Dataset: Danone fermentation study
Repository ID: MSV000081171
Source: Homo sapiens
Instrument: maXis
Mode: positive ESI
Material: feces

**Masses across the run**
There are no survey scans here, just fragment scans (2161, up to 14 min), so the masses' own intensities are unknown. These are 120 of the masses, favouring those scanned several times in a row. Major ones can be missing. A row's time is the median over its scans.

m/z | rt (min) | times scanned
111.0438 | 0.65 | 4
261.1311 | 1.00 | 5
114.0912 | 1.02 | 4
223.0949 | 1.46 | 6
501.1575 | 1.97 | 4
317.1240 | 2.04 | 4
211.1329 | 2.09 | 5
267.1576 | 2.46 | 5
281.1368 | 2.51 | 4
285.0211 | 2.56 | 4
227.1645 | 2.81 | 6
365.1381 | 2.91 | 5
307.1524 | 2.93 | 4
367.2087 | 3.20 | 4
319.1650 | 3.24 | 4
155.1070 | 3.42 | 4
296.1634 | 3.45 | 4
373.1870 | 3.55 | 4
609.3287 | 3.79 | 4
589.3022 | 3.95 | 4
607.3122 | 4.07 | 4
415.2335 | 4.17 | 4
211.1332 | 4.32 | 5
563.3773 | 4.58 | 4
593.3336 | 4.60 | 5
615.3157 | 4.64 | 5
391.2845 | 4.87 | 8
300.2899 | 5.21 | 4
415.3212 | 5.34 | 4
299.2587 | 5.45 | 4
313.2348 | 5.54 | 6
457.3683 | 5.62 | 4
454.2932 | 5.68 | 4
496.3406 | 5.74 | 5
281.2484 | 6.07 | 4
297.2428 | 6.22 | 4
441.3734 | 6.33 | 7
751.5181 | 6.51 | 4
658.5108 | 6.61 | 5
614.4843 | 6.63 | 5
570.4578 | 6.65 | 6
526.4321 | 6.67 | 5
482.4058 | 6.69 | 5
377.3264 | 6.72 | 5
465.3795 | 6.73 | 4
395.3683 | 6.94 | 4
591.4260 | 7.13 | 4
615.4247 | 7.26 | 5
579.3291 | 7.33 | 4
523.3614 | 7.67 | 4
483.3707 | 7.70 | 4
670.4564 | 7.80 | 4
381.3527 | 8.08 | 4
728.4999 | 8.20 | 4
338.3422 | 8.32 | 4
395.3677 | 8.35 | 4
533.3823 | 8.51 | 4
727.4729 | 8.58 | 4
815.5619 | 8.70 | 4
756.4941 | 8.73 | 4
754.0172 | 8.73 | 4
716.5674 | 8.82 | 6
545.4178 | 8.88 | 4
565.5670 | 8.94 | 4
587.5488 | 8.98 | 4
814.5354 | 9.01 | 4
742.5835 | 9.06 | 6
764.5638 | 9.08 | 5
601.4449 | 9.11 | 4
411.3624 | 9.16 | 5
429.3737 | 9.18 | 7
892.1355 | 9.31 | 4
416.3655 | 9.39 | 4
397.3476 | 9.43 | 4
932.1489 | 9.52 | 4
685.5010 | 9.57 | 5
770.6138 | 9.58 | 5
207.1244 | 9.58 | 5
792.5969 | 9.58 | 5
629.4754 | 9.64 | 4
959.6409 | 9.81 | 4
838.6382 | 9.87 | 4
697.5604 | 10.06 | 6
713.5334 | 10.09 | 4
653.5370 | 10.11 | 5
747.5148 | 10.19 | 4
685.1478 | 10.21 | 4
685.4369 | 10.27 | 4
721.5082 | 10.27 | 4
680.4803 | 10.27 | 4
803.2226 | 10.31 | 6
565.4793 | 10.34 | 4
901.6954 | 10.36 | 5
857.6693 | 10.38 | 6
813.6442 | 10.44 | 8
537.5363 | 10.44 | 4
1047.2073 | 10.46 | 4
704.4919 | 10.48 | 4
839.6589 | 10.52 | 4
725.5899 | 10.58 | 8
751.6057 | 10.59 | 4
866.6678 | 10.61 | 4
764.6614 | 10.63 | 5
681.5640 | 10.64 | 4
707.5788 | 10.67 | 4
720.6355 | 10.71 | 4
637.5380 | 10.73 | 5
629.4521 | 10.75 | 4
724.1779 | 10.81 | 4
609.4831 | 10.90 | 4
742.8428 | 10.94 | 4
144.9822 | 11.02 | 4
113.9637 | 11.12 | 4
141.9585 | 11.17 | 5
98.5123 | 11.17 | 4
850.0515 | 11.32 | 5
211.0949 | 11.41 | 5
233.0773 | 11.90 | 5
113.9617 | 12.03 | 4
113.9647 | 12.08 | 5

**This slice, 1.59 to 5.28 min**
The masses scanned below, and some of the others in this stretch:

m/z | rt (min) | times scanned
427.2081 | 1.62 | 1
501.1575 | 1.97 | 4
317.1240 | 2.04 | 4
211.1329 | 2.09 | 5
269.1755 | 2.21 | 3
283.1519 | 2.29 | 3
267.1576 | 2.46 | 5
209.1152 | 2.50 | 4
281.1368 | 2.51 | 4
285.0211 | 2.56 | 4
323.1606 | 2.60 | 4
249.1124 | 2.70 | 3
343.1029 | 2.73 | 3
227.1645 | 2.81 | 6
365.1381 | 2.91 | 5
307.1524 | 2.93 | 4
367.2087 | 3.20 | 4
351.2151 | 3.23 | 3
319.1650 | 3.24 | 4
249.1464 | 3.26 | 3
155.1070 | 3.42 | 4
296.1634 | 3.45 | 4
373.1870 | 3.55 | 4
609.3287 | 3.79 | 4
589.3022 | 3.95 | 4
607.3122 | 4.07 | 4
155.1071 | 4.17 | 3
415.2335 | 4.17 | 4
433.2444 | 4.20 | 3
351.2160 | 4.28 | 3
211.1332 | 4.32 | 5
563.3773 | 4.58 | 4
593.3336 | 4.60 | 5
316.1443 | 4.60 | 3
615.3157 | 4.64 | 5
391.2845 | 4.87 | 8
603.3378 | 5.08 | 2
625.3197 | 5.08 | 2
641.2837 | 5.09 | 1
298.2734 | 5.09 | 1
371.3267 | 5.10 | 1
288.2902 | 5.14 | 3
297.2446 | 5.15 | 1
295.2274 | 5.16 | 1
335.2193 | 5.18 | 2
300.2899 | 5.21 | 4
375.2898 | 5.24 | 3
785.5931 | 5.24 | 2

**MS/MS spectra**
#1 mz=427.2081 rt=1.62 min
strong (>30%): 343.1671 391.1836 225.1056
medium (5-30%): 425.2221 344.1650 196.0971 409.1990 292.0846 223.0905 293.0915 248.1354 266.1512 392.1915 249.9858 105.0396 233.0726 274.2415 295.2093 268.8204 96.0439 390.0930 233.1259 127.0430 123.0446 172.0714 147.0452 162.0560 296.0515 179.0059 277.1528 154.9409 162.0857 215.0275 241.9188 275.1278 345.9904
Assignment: Best ion formula, uncertain: C21H27N6O4+.

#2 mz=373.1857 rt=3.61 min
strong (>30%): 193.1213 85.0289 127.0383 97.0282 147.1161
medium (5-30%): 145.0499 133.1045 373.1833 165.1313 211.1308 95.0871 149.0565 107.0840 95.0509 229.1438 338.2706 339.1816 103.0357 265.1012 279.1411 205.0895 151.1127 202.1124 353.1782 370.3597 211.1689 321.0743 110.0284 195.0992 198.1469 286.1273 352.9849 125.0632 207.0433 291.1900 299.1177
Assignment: Likely formula C18H28O8 ([M+H]+, ion C18H29O8+).

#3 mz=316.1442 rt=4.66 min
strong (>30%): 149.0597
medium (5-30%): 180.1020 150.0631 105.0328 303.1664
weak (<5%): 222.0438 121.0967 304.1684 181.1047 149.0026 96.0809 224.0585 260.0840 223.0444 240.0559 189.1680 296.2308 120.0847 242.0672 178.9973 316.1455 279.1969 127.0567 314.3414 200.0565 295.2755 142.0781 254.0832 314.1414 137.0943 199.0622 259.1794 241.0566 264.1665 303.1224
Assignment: Formula: undetermined. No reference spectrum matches.

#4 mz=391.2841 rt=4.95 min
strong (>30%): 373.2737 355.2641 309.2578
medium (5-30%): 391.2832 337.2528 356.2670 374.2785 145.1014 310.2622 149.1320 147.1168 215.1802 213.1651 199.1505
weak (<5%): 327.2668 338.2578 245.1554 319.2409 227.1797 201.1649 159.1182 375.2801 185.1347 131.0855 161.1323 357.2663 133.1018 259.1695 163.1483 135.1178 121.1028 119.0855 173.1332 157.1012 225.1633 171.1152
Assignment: [M+H]+ of 12-Ketolithocholic acid (C24H38O4); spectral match. CC(CCC(=O)O)C1CCC2C3CCC4CC(O)CCC4(C)C3CC(=O)C12C.
Fragment ions:
- m/z 145.1014 C11H13+
- m/z 149.1320 C11H17+
- m/z 161.1323 C12H17+
- m/z 163.1483 C12H19+
- m/z 201.1649 C15H21+
- m/z 213.1651 C16H21+
- m/z 215.1802 C16H23+
- m/z 227.1797 C17H23+
- m/z 259.1695 C17H23O2+
- m/z 309.2578 C23H33+
- m/z 337.2528 C24H33O+ (loss of 3 H2O)
- m/z 355.2641 C24H35O2+ (loss of 2 H2O)
- m/z 373.2737 C24H37O3+ (loss of H2O)
- m/z 391.2832 C24H39O4+ (precursor)

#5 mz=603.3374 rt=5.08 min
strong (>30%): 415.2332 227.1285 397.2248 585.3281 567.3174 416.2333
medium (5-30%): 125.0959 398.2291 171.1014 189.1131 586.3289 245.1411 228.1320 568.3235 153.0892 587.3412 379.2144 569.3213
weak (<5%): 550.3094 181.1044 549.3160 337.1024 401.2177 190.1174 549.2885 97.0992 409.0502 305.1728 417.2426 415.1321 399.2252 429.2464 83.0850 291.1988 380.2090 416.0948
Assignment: Best ion formula, uncertain: C30H51O12+.
Fragment ions:
- m/z 125.0959 C8H13O+
- m/z 171.1014 C9H15O3+
- m/z 189.1131 C9H17O4+
- m/z 227.1285 C12H19O4+
- m/z 415.2332 C21H35O8+
- m/z 567.3174 C30H47O10+ (loss of 2 H2O)
- m/z 585.3281 C30H49O11+ (loss of H2O)

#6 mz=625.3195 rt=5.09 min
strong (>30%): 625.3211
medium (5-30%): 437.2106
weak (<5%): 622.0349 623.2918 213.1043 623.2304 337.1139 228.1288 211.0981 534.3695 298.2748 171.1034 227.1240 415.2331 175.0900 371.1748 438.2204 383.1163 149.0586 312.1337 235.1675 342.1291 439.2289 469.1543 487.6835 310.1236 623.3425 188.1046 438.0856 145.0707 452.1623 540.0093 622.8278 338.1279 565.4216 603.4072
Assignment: Best ion formula, uncertain: C30H50NaO12+. This scan alone may not settle the call.

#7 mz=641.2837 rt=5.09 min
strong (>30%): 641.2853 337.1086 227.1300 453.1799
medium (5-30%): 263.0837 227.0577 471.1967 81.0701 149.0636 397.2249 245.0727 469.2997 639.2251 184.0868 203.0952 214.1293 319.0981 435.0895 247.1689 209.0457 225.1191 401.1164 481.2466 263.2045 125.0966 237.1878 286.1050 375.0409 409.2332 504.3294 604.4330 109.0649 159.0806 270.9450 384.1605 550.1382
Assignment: Fragments with one fitting formula: 125.0966 C8H13O+, 109.0649 C7H9O+, 81.0701 C6H9+. Formula: undetermined. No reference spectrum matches.

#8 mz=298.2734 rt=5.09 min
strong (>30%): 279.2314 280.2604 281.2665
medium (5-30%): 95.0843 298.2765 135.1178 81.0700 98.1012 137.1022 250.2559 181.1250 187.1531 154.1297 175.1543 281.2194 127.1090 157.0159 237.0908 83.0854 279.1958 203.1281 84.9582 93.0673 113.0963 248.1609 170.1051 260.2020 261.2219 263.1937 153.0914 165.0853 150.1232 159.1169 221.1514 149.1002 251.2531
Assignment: Best ion formula, uncertain: C18H36NO2+. Some main peaks are unassigned, so the spectrum may be mixed.

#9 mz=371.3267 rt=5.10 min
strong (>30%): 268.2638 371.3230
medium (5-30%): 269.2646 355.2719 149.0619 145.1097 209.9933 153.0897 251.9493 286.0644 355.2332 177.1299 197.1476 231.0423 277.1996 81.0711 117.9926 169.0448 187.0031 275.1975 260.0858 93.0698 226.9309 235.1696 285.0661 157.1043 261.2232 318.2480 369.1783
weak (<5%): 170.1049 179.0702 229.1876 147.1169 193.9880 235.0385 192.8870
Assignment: Best ion formula, uncertain: C21H43N2O3+. (p = 0.74).
Fragment ions:
- m/z 93.0698 C7H9+
- m/z 147.1169 C11H15+
- m/z 268.2638 C17H34NO+

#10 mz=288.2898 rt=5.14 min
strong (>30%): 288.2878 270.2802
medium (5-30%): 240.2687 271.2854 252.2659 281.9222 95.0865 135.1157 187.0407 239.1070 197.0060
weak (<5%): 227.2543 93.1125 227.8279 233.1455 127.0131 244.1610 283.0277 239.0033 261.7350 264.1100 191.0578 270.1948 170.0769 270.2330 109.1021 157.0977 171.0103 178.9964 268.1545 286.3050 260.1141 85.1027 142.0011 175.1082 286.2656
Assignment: Mass differences fit H2O to 270.2802. Tentative formulas, best first: C17H38NO2+, score 0.49. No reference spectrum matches.

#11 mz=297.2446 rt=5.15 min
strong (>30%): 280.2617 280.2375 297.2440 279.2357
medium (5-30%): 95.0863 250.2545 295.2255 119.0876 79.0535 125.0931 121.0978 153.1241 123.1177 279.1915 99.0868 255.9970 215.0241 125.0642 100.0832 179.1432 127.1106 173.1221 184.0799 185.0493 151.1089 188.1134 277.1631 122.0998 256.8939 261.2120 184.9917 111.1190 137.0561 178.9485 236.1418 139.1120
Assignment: Fragments with one fitting formula: 139.1120 C9H15O+, 123.1177 C9H15+, 95.0863 C7H11+. Formula: undetermined. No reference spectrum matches.

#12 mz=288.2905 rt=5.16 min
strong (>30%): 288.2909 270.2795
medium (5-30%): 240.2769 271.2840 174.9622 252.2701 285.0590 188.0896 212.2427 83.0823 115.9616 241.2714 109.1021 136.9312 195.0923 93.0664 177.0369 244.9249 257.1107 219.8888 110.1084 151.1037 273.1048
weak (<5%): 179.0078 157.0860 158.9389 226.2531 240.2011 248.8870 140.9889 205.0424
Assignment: Composition C17H38NO2+; not identified further. (p = 0.91).
Fragment ions:
- m/z 109.1021 C8H13+
- m/z 226.2531 C15H32N+ (loss of C2H6O2)
- m/z 252.2701 C17H34N+ (loss of 2 H2O)
- m/z 270.2795 C17H36NO+ (loss of H2O)
- m/z 288.2909 C17H38NO2+ (precursor)

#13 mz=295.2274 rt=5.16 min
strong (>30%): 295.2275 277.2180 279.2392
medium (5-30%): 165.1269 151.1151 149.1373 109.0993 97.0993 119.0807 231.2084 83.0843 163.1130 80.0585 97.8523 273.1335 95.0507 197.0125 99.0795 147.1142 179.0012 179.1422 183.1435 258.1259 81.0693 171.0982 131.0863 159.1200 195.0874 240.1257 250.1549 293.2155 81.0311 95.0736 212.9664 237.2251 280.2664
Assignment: Composition C18H31O3+; not identified further.

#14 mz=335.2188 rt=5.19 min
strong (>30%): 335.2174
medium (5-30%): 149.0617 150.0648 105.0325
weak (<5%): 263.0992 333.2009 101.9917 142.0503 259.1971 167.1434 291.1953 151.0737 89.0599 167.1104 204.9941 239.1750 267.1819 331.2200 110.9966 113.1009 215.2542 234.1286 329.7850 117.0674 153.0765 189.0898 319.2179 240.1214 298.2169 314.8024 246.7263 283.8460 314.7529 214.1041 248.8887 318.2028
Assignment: Fragments with one fitting formula: 167.1434 C11H19O+, 89.0599 C4H9O2+. Possible markers: 89.0599 (polyethylene glycol unit). Formula: undetermined. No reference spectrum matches.

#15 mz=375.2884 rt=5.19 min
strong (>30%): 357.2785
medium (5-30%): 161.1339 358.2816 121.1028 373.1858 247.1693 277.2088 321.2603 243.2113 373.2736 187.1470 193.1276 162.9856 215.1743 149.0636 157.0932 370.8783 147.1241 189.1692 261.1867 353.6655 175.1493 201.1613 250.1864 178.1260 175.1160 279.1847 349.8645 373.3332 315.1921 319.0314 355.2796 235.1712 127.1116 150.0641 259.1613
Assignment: Best ion formula, uncertain: C24H39O3+.

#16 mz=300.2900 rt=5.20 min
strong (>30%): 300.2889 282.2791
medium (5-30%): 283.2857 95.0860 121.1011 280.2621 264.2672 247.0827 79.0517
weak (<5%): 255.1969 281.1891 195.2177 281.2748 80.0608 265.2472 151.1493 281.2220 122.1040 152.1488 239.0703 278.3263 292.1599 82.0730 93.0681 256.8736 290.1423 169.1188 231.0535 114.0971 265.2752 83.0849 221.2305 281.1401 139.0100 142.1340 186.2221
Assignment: Composition C18H38NO2+; not identified further. (p = 1.00).
Fragment ions:
- m/z 83.0849 C6H11+
- m/z 95.0860 C7H11+
- m/z 121.1011 C9H13+
- m/z 151.1493 C11H19+
- m/z 186.2221 C12H28N+
- m/z 282.2791 C18H36NO+ (loss of H2O)
- m/z 300.2889 C18H38NO2+ (precursor)

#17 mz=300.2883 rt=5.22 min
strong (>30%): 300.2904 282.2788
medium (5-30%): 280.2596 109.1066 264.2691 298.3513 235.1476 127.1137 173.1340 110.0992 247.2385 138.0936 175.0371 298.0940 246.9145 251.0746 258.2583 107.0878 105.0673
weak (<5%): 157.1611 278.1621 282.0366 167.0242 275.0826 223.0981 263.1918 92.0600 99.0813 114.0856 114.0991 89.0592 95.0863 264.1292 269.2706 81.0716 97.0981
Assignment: Composition C18H38NO2+; not identified further. This scan alone may not settle the call. (p = 0.98).
Fragment ions:
- m/z 95.0863 C7H11+
- m/z 99.0813 C6H11O+
- m/z 264.2691 C18H34N+ (loss of 2 H2O)
- m/z 282.2788 C18H36NO+ (loss of H2O)
- m/z 300.2904 C18H38NO2+ (precursor)

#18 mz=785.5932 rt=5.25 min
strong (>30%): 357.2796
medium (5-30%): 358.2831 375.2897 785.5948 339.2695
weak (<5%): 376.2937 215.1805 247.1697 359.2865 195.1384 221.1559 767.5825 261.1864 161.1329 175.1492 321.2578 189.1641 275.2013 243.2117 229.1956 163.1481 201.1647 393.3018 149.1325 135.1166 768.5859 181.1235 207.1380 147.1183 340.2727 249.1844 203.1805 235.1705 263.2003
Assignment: Composition C48H81O8+; not identified further. (p = 1.00).
Fragment ions:
- m/z 339.2695 C24H35O+
- m/z 357.2796 C24H37O2+
- m/z 375.2897 C24H39O3+
- m/z 785.5948 C48H81O8+ (precursor)

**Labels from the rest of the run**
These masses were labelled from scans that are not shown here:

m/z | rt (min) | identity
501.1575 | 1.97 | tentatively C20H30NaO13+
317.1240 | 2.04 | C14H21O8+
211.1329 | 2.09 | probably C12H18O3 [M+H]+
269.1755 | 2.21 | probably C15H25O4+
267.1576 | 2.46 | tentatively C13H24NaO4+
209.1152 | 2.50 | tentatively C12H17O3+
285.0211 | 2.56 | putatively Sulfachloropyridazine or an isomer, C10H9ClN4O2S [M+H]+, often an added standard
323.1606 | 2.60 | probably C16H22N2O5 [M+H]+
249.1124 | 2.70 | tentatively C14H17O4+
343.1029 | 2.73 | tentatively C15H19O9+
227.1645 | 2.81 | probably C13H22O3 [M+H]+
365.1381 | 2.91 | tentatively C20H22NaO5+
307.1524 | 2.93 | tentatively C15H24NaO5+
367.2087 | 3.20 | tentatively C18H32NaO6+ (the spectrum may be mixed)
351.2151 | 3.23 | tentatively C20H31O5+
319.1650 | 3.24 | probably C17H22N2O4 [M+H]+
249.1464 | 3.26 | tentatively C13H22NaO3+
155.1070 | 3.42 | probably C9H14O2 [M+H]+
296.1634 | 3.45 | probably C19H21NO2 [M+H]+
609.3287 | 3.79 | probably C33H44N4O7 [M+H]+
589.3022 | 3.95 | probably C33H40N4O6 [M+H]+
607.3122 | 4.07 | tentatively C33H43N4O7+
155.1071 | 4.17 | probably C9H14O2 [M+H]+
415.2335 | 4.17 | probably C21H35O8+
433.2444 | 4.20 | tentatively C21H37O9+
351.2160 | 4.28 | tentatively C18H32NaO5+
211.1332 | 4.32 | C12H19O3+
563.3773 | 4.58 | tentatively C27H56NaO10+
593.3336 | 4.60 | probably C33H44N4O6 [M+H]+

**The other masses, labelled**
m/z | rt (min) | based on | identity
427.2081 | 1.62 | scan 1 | tentatively C21H27N6O4+
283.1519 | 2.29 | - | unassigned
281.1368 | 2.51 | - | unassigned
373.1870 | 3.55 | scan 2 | probably C18H28O8 [M+H]+
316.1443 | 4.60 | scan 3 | unassigned
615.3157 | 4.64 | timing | probably [M+Na]+ of the molecule that gives 593.3336 (C33H44N4O6)
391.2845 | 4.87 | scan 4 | putatively 12-Ketolithocholic acid, C24H38O4 [M+H]+
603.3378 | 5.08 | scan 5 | tentatively C30H51O12+
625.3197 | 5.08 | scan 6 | tentatively C30H50NaO12+
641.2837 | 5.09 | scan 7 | unassigned
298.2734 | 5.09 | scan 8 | tentatively C18H36NO2+ (the spectrum may be mixed)
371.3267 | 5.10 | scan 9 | tentatively C21H43N2O3+
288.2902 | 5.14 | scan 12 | C17H38NO2+
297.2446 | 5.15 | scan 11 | unassigned
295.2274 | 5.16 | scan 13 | probably C18H31O3+
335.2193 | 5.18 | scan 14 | unassigned
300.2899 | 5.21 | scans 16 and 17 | C18H38NO2+
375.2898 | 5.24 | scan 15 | tentatively C24H39O3+
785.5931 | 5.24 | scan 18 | C48H81O8+

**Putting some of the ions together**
- At 4.60 min, 2 masses probably come from one molecule, C33H44N4O6: 593.3336 [M+H]+ and 615.3157 [M+Na]+.